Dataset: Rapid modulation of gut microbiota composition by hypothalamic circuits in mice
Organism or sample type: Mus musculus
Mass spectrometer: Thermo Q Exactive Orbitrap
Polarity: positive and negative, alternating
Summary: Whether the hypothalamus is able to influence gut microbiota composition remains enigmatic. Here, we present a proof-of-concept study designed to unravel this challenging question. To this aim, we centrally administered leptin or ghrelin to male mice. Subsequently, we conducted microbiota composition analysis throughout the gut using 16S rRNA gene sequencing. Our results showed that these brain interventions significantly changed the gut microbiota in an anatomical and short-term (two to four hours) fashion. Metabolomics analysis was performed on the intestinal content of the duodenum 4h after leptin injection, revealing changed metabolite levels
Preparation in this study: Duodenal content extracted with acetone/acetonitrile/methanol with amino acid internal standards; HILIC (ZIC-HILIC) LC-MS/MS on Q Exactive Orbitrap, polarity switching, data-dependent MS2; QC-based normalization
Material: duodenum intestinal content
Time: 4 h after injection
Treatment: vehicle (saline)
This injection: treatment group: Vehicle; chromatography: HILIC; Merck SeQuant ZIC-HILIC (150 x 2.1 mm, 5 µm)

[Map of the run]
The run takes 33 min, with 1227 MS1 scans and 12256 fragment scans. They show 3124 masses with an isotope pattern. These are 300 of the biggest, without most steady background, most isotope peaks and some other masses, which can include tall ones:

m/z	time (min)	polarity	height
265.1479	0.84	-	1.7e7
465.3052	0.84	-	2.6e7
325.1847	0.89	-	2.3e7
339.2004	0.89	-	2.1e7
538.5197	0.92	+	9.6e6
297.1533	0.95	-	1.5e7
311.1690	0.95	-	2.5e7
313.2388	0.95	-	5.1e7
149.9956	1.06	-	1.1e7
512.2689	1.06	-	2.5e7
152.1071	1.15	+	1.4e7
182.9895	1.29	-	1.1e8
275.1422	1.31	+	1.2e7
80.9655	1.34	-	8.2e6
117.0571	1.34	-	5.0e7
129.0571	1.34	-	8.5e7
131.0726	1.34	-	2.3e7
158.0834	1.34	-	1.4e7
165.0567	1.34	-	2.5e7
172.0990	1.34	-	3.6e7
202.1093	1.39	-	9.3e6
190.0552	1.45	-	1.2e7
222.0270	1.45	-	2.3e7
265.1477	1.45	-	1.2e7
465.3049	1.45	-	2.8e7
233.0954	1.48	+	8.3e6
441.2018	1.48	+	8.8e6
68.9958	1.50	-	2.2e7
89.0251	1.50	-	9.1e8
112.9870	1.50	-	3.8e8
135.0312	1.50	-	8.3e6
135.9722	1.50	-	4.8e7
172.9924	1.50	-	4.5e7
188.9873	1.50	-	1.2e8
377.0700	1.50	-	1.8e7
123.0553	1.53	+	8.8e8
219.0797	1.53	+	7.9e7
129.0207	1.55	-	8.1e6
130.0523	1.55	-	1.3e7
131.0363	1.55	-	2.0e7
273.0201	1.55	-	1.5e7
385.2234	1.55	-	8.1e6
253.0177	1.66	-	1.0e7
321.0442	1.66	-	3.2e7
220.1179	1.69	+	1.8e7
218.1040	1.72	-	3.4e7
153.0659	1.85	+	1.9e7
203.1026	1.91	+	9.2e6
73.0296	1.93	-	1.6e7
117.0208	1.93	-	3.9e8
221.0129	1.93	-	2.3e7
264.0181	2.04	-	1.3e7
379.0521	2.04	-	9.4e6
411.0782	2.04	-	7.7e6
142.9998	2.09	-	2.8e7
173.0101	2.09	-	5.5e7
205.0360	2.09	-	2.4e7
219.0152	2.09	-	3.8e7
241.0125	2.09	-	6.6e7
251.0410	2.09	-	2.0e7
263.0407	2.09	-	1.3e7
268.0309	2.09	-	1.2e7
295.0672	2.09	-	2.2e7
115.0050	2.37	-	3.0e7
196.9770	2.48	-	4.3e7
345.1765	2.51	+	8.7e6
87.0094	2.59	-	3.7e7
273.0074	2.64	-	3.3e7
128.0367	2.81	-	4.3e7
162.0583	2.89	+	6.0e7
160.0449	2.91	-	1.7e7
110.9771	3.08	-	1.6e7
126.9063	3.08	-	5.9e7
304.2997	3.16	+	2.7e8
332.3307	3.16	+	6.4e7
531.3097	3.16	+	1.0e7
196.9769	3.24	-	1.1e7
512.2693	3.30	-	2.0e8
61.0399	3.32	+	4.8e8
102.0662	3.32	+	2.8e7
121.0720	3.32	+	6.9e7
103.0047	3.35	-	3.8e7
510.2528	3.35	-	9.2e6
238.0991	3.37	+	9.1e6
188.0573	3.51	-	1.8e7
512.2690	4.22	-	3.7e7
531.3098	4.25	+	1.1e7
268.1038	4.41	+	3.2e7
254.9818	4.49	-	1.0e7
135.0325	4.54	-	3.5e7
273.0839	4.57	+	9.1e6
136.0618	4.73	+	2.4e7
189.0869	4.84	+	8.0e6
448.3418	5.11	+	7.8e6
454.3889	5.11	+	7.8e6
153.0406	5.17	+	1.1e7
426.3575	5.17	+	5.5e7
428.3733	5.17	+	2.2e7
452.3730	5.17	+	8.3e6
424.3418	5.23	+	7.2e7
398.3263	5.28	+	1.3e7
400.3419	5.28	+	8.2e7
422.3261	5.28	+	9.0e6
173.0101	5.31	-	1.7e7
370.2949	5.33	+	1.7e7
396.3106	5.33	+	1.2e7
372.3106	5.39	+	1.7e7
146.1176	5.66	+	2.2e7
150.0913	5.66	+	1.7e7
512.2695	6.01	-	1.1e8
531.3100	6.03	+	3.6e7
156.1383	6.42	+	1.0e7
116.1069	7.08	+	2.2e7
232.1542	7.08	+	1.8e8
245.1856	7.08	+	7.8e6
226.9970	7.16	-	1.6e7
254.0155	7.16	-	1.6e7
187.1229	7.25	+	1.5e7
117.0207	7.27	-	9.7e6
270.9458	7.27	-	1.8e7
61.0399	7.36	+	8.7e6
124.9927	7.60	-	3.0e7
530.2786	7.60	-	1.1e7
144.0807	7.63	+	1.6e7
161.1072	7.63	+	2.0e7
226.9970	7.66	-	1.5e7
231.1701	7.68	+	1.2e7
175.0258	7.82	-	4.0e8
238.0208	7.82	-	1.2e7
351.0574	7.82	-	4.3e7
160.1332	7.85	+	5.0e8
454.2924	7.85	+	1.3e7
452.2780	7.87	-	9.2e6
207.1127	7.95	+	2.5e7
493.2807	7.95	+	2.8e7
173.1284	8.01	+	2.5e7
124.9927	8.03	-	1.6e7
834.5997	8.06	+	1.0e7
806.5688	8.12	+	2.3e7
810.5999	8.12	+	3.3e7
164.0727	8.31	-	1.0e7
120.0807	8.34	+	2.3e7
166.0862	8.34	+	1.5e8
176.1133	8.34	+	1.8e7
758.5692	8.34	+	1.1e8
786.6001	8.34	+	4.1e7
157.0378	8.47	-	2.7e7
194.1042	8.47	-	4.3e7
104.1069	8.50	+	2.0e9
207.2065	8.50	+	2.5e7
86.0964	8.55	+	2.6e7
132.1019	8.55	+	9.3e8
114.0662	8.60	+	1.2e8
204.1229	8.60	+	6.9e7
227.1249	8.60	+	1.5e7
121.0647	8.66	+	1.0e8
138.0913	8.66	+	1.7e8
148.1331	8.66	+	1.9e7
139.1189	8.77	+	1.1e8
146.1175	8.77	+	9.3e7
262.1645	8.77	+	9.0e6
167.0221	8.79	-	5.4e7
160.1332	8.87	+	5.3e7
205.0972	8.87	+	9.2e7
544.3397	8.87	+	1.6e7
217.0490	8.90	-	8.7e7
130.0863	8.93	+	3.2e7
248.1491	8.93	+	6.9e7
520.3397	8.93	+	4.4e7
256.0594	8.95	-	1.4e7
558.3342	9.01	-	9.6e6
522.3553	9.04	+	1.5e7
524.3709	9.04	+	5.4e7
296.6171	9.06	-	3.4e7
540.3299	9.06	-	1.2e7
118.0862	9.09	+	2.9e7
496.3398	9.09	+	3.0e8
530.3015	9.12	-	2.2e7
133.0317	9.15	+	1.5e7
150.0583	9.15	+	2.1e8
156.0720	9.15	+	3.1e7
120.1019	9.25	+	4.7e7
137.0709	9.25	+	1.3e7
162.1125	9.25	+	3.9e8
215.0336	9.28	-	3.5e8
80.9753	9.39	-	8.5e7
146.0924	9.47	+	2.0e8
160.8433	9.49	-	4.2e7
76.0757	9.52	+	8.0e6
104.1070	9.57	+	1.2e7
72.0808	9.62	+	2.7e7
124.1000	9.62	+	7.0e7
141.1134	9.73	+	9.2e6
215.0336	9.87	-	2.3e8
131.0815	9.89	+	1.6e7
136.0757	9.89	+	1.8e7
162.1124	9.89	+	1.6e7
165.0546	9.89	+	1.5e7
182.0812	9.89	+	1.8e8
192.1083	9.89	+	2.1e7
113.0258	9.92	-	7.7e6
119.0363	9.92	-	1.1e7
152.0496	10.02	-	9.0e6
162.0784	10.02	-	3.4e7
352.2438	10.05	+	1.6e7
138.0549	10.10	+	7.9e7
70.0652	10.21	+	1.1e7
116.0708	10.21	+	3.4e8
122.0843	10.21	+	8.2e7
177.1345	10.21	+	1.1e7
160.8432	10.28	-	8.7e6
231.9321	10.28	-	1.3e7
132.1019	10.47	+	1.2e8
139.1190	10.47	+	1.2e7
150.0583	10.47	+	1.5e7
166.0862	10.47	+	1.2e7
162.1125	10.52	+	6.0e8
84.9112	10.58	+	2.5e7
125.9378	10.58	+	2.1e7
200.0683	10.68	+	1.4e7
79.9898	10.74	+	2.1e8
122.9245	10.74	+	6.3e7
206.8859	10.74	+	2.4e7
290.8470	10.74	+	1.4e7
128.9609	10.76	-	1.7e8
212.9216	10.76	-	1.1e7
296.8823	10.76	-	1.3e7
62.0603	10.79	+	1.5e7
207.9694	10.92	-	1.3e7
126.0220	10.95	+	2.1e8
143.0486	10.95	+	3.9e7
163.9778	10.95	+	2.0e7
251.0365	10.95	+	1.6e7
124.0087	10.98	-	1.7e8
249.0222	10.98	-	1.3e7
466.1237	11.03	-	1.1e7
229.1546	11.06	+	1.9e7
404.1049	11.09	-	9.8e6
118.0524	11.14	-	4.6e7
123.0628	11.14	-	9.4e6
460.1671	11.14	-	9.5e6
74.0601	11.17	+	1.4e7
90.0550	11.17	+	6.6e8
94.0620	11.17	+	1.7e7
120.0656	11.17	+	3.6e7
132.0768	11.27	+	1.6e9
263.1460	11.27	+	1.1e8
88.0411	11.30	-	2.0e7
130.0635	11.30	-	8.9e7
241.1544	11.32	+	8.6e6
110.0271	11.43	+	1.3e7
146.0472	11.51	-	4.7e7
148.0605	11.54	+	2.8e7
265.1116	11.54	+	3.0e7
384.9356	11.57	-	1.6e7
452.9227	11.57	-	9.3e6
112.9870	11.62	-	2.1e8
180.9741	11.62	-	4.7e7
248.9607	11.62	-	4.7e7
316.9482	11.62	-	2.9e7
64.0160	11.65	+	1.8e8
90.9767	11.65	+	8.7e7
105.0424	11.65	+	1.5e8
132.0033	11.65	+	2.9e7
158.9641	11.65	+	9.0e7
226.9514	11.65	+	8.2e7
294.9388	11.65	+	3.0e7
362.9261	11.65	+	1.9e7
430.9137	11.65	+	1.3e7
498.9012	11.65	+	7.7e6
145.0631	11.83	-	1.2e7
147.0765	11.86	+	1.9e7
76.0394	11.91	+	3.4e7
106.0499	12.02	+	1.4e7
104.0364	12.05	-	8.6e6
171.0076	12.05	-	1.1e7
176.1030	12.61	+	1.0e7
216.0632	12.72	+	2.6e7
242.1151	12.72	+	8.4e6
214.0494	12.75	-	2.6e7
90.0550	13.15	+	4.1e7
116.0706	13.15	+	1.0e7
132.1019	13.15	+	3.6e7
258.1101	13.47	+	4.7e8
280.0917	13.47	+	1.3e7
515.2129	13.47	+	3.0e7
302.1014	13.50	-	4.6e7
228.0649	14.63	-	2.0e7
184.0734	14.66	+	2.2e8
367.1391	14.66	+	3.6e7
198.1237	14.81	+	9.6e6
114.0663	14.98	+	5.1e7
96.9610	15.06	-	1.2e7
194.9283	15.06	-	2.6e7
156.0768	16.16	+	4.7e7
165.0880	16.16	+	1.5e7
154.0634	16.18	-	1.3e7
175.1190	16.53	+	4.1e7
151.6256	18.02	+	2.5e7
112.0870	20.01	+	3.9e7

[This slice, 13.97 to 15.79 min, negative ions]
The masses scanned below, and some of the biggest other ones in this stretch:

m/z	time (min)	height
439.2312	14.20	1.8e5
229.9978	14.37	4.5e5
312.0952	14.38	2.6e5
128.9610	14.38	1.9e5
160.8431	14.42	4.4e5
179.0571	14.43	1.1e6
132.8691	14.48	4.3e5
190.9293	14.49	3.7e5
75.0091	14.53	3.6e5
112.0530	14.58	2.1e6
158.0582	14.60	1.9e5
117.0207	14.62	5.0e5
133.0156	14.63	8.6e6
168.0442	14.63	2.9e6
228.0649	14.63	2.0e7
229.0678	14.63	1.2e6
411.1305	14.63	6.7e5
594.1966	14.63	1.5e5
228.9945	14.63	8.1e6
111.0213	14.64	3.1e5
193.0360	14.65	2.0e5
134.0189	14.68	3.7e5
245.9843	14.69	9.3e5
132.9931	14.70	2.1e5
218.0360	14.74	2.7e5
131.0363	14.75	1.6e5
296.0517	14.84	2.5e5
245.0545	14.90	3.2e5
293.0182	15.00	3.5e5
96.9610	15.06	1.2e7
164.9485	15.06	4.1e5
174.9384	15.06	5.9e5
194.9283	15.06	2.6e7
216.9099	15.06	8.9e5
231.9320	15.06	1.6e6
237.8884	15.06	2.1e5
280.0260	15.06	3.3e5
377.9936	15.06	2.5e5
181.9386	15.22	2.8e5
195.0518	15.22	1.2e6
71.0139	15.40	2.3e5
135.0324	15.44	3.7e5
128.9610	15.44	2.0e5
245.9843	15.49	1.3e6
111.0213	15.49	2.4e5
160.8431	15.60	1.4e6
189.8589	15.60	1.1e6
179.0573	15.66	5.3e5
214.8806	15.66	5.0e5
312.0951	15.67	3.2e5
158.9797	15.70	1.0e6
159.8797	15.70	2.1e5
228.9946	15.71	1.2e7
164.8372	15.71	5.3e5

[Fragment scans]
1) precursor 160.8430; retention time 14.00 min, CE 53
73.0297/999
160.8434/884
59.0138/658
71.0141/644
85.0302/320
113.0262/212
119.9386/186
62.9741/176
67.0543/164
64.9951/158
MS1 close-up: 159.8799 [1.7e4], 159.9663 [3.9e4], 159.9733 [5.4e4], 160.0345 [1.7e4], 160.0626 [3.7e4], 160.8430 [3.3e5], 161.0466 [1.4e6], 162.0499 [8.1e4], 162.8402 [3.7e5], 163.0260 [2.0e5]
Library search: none. Formula: undetermined. The spectrum may be mixed.

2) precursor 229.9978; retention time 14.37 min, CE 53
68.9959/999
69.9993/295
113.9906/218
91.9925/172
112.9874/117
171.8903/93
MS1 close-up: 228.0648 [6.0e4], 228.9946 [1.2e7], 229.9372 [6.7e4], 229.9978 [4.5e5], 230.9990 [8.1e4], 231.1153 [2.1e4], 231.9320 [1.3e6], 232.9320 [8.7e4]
Ion formula probably C4H3F6O4-. What was isolated is the M+1 isotope of that ion. Estimated probability 0.53.

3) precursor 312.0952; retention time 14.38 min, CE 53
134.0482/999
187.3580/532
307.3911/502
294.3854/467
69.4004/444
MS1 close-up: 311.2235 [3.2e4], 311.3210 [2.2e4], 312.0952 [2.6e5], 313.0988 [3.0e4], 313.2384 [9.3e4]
Ion formula probably C11H14N5O6-. A better scan would help confirm this. Some main peaks are unassigned, so the spectrum may be mixed.

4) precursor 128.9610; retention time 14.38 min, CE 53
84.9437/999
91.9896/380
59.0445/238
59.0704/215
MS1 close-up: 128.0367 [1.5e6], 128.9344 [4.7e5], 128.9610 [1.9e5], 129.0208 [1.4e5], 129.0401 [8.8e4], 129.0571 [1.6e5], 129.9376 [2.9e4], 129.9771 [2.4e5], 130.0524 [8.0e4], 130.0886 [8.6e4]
Likely inorganic or metal-containing ion. A better scan would help confirm this. Estimated probability 0.78. The spectrum may be mixed.

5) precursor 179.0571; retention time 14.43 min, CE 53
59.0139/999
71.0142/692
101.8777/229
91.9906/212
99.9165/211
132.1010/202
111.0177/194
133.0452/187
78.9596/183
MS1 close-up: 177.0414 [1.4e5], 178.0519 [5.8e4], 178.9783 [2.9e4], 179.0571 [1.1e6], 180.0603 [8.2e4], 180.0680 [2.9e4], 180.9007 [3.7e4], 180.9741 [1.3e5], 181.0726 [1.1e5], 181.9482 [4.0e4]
Ion formula probably C7H7N4O2-. Estimated probability 0.62.
Fragment ions: 59.0139 = C2H3O2-; 71.0142 = C3H3O2-

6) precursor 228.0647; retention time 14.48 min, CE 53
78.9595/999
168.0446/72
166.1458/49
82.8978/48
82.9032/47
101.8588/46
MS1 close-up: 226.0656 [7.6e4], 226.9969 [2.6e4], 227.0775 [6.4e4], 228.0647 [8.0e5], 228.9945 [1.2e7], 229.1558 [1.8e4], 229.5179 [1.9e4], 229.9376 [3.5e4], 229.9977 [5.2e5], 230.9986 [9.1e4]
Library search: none. Tentative formulas, best first: C6H15NO6P-, score 0.11.

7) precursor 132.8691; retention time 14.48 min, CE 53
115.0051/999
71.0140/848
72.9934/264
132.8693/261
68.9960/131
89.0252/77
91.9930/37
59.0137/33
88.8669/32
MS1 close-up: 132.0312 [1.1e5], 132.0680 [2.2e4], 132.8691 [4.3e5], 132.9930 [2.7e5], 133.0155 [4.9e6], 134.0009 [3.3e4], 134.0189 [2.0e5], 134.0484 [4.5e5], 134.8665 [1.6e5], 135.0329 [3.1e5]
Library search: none. Formula: undetermined. The spectrum may be mixed.

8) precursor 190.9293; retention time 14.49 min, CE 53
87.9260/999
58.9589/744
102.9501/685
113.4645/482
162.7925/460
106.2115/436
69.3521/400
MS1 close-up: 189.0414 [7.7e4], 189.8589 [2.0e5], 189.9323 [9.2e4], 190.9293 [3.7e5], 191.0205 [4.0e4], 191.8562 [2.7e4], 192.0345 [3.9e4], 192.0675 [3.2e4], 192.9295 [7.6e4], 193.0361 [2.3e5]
Likely inorganic or metal-containing ion. A better scan would help confirm this. Estimated probability 0.78.

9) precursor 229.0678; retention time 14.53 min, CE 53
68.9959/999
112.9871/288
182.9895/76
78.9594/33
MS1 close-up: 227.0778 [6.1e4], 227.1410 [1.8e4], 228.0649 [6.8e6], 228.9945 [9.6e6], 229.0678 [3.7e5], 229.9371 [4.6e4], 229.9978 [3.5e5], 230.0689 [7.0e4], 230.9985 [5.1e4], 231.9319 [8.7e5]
Ion formula probably C6H15NO6P-. What was isolated is the M+1 isotope of that ion. The spectrum may be mixed.

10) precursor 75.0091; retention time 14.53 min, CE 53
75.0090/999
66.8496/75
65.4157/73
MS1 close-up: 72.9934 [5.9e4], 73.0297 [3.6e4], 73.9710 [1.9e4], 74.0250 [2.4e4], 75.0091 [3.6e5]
Ion formula probably C2H3O3-. Possibly formed in the source.

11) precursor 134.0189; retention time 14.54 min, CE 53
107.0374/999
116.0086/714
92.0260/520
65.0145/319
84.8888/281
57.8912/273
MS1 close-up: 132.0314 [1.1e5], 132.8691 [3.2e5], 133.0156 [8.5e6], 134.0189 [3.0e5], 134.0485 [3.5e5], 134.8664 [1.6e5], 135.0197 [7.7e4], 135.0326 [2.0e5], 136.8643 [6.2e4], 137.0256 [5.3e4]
Ion formula probably C5HN4O-. What was isolated is the M+1 isotope of that ion. The spectrum may be mixed.

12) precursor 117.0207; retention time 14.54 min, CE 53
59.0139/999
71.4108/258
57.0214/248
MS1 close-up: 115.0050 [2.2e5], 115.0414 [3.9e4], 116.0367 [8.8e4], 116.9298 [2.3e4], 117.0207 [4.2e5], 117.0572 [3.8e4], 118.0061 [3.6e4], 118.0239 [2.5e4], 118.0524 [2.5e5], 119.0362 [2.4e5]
Ion formula probably C5HN4-. This ion alone may not settle the call. Some main peaks are unassigned, so the spectrum may be mixed.

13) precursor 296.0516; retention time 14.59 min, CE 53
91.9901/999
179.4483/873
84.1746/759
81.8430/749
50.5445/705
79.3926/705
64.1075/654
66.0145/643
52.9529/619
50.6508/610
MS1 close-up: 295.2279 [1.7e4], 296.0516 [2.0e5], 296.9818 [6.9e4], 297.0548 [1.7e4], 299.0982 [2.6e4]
Ion formula probably C7H16NNaO8P-. This ion alone may not settle the call. Some main peaks are unassigned, so the spectrum may be mixed.

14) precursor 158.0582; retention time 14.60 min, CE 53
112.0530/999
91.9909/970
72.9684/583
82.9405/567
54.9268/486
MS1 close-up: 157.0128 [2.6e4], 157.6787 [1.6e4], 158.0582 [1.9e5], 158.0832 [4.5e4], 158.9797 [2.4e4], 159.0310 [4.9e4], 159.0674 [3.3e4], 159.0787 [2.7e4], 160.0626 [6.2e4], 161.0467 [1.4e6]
Ion formula probably C3H13NO4P-. A better scan would help confirm this. Estimated probability 0.69.

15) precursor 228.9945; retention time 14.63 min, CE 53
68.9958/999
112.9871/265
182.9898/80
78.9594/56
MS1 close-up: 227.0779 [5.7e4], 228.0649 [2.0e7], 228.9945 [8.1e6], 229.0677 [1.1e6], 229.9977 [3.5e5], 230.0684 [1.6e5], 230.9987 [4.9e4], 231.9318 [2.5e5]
Ion formula probably C4H3F6O4-. Estimated probability 0.84.
Fragment ions: 68.9958 = CF3-; 182.9898 = C3HF6O2-

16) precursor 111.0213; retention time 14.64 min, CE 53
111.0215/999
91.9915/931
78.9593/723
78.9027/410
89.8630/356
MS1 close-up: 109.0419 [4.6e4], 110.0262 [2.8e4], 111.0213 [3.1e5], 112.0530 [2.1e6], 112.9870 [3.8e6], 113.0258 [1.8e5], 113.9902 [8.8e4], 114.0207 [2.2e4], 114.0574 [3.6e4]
Likely inorganic or metal-containing ion. Estimated probability 0.65.

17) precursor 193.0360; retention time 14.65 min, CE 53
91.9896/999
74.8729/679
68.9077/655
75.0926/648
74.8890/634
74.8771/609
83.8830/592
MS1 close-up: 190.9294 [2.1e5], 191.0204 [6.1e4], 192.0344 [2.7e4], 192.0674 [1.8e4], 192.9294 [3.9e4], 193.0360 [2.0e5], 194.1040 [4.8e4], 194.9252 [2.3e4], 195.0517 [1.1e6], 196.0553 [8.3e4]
Likely inorganic or metal-containing ion. Estimated probability 0.65.

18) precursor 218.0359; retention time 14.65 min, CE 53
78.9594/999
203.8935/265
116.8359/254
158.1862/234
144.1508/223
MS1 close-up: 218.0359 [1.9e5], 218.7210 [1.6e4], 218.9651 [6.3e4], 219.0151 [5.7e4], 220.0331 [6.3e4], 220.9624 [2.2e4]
Likely inorganic or metal-containing ion. Estimated probability 0.65.

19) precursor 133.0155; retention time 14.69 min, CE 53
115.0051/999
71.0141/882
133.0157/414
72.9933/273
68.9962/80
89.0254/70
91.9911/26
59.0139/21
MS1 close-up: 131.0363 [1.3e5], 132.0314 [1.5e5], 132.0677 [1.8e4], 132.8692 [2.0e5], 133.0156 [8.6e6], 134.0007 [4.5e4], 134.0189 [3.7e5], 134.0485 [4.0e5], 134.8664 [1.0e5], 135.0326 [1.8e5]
Ion formula probably C5HN4O-. A better scan would help confirm this.

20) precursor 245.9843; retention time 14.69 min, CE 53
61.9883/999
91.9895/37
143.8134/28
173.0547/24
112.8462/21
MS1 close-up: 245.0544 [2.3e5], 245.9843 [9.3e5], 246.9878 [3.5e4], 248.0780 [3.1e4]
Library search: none. Tentative formulas, best first: C4H9NO7PS-, score 0.20.

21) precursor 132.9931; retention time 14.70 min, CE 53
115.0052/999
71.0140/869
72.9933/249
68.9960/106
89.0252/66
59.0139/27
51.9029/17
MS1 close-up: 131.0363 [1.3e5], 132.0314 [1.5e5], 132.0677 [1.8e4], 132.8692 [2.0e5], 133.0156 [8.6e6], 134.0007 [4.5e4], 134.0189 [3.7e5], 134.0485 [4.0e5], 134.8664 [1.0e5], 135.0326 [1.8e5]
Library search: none. Formula: undetermined. By mass alone: 71.0140 C3H3O2-. The spectrum may be mixed.

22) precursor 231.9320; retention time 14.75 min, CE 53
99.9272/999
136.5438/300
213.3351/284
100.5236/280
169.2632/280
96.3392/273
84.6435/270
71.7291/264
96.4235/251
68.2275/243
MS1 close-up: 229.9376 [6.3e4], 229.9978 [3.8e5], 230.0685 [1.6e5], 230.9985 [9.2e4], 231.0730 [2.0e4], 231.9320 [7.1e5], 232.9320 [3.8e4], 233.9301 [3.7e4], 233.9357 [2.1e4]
Likely inorganic or metal-containing ion. A better scan would help confirm this. Estimated probability 0.78.

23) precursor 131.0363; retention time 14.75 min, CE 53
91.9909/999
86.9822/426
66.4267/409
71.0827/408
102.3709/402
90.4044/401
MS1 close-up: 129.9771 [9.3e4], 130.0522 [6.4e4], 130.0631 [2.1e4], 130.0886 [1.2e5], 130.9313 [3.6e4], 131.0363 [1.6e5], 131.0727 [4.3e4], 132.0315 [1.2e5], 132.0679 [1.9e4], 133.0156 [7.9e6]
Ion formula probably C6H3N4-. Some main peaks are unassigned, so the spectrum may be mixed.

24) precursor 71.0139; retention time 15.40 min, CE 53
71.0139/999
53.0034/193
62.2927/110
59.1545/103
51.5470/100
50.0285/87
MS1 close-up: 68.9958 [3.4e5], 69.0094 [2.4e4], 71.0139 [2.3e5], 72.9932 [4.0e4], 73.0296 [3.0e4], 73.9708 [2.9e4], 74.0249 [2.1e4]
Ion formula probably C3H3O2-. Possibly formed in the source.

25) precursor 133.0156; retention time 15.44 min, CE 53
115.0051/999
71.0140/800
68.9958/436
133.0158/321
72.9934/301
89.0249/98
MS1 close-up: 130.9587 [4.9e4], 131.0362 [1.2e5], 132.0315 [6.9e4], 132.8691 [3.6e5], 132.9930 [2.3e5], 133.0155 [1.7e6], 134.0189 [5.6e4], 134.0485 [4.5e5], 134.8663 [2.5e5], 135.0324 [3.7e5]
Ion formula probably C5HN4O-. A better scan would help confirm this.

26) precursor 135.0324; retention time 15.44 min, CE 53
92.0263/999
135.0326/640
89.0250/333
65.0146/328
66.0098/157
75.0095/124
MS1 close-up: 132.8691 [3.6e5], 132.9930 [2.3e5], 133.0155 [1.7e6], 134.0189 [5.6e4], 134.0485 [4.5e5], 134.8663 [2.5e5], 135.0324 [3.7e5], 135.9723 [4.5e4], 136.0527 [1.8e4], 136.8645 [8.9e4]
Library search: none. Formula: undetermined. Losses from the precursor: HNCO to 92.0263. By mass alone: 89.0250 C3H5O3-. Possible markers: 89.0250 (lactate).

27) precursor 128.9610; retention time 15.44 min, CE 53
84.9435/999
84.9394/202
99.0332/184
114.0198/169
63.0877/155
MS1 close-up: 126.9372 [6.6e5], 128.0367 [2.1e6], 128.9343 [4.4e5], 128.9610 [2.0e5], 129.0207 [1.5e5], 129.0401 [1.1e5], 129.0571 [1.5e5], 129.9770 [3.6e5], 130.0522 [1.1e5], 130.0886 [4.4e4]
Likely inorganic or metal-containing ion. A better scan would help confirm this. Estimated probability 0.78. The spectrum may be mixed.

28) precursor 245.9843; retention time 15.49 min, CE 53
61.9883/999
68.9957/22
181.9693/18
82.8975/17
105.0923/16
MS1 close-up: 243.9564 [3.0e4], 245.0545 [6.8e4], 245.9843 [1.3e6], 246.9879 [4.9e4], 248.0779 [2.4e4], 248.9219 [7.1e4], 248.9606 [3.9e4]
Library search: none. Tentative formulas, best first: C4H9NO7PS-, score 0.26.

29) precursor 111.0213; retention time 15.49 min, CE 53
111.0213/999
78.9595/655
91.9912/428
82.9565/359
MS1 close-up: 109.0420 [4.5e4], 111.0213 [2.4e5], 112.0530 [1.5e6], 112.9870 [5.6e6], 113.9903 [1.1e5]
Likely inorganic or metal-containing ion. A better scan would help confirm this. Estimated probability 0.78.

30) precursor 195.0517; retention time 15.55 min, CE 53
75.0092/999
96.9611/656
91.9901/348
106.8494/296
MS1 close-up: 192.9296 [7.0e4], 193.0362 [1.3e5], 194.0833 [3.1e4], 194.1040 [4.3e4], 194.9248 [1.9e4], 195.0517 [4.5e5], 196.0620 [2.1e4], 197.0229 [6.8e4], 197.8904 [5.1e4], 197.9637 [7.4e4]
Ion formula probably C6H11O7-. A better scan would help confirm this. Estimated probability 0.83.
Fragment ions: 75.0092 = C2H3O3-

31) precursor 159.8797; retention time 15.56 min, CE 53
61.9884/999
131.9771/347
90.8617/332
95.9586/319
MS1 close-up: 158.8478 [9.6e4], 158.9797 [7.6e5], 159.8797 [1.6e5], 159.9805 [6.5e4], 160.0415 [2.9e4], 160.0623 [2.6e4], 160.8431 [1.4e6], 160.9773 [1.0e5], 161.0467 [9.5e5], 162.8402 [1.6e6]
Likely inorganic or metal-containing ion. Estimated probability 0.65.

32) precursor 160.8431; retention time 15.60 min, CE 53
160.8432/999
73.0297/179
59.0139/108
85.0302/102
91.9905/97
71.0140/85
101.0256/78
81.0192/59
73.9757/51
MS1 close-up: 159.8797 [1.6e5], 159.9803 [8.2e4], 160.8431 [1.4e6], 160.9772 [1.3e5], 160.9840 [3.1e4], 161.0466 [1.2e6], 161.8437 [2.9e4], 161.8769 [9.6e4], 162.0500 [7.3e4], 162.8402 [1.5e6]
Likely inorganic or metal-containing ion. A better scan would help confirm this. Estimated probability 0.78.

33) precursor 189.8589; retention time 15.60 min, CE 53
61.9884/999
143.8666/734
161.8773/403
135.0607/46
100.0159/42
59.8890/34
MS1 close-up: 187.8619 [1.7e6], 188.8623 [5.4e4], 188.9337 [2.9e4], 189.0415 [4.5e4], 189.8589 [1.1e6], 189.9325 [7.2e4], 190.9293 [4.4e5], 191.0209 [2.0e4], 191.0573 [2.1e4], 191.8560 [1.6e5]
Likely inorganic or metal-containing ion. A better scan would help confirm this. Estimated probability 0.78.

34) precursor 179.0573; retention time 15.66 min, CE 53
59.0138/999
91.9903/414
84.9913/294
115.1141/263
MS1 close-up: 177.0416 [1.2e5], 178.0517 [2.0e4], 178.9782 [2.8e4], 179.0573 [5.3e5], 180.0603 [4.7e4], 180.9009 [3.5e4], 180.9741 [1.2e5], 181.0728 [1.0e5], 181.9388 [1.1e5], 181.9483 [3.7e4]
Ion formula probably C7H7N4O2-. Estimated probability 0.88.
Fragment ions: 59.0138 = C2H3O2-

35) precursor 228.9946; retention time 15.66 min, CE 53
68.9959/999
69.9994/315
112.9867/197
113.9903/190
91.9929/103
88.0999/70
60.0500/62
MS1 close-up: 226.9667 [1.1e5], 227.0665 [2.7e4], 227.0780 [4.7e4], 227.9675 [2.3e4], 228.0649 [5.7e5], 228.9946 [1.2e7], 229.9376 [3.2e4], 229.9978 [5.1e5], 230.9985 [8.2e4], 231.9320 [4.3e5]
Ion formula C4H3F6O4-; adduct and structure open. Estimated probability 0.97. Likely class: Organooxygen compounds. A better scan would help confirm this.
Fragment ions: 68.9959 = CF3-; 112.9867 = C2F3O2-

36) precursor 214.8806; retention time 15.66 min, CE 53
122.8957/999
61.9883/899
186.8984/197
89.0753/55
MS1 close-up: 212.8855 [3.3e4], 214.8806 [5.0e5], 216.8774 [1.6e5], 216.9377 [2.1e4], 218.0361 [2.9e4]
Likely inorganic or metal-containing ion. Estimated probability 0.80.

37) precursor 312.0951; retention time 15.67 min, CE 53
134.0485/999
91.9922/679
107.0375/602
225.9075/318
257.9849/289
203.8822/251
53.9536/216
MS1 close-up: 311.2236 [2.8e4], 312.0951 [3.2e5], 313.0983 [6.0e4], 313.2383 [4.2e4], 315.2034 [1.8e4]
Ion formula probably C11H14N5O6-. A better scan would help confirm this. Some main peaks are unassigned, so the spectrum may be mixed.

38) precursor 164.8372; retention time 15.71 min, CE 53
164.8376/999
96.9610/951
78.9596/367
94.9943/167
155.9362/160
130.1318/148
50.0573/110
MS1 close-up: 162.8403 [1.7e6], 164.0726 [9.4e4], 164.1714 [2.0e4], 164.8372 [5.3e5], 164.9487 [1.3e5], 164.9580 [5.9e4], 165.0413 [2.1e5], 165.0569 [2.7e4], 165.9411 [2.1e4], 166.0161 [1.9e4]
Likely inorganic or metal-containing ion. Estimated probability 0.65.

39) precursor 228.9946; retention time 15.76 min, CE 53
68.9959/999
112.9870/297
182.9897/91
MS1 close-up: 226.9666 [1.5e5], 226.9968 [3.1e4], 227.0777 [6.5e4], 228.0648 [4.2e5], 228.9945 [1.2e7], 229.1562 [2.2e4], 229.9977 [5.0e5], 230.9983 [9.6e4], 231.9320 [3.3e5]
Ion formula probably C4H3F6O4-. Estimated probability 0.84.
Fragment ions: 68.9959 = CF3-; 182.9897 = C3HF6O2-

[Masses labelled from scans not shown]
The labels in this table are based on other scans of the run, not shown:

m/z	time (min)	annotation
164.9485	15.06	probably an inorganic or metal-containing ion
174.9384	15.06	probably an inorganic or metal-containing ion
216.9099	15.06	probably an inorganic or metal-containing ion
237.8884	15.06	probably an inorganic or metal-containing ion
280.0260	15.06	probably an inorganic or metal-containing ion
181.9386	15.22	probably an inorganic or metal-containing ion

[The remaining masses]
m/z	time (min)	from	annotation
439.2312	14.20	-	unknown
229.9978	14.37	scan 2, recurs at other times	perhaps an isotope peak of C4H3F6O4- (perhaps background, or a peak's tail)
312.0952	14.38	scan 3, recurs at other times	tentatively C11H14N5O6- (the spectrum may be mixed) (perhaps background, or a peak's tail)
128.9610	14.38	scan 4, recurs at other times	probably an inorganic or metal-containing ion (perhaps background, or a peak's tail)
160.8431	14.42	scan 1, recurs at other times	unknown (perhaps background, or a peak's tail)
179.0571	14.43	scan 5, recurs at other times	tentatively C7H7N4O2- (perhaps background, or a peak's tail)
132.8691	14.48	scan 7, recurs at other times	unknown (perhaps background, or a peak's tail)
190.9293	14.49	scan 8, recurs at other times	probably an inorganic or metal-containing ion (perhaps background, or a peak's tail)
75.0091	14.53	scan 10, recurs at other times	tentatively C2H3O3- (perhaps background, or a peak's tail)
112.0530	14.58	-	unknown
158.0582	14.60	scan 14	tentatively C3H13NO4P-
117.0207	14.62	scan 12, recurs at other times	tentatively C5HN4- (the spectrum may be mixed) (perhaps background, or a peak's tail)
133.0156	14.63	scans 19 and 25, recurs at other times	tentatively C5HN4O- (perhaps background, or a peak's tail)
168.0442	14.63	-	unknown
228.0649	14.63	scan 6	unknown
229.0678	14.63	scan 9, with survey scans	probably an isotope peak of 228.0649
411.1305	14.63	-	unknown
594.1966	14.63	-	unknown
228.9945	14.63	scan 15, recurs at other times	tentatively C4H3F6O4- (perhaps background, or a peak's tail)
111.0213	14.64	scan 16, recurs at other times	probably an inorganic or metal-containing ion (perhaps background, or a peak's tail)
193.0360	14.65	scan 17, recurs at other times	probably an inorganic or metal-containing ion (perhaps background, or a peak's tail)
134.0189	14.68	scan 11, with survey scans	probably an isotope peak of 133.0156
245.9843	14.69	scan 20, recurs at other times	unknown (perhaps background, or a peak's tail)
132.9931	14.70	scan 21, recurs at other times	unknown (perhaps background, or a peak's tail)
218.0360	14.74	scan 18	probably an inorganic or metal-containing ion
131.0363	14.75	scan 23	tentatively C6H3N4- (the spectrum may be mixed)
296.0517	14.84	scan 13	tentatively C7H16NNaO8P- (the spectrum may be mixed)
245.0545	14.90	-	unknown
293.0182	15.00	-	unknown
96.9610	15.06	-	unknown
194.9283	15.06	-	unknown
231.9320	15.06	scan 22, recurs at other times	probably an inorganic or metal-containing ion (perhaps background, or a peak's tail)
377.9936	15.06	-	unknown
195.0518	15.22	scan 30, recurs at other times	tentatively C6H11O7- (perhaps background, or a peak's tail)
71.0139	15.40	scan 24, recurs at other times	tentatively C3H3O2- (perhaps background, or a peak's tail)
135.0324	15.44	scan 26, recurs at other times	unknown (perhaps background, or a peak's tail)
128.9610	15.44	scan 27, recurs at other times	probably an inorganic or metal-containing ion (perhaps background, or a peak's tail)
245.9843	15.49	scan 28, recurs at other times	unknown (perhaps background, or a peak's tail)
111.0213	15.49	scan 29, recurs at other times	probably an inorganic or metal-containing ion (perhaps background, or a peak's tail)
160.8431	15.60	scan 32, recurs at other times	probably an inorganic or metal-containing ion (perhaps background, or a peak's tail)
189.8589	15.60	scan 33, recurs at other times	probably an inorganic or metal-containing ion (perhaps background, or a peak's tail)
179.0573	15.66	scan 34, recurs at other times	tentatively C7H7N4O2- (perhaps background, or a peak's tail)
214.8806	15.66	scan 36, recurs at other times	probably an inorganic or metal-containing ion (perhaps background, or a peak's tail)
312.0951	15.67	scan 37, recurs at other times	tentatively C11H14N5O6- (the spectrum may be mixed) (perhaps background, or a peak's tail)
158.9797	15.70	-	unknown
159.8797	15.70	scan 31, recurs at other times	probably an inorganic or metal-containing ion (perhaps background, or a peak's tail)
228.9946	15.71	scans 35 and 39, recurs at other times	probably C4H3F6O4- (perhaps background, or a peak's tail)
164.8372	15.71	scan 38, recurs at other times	probably an inorganic or metal-containing ion (perhaps background, or a peak's tail)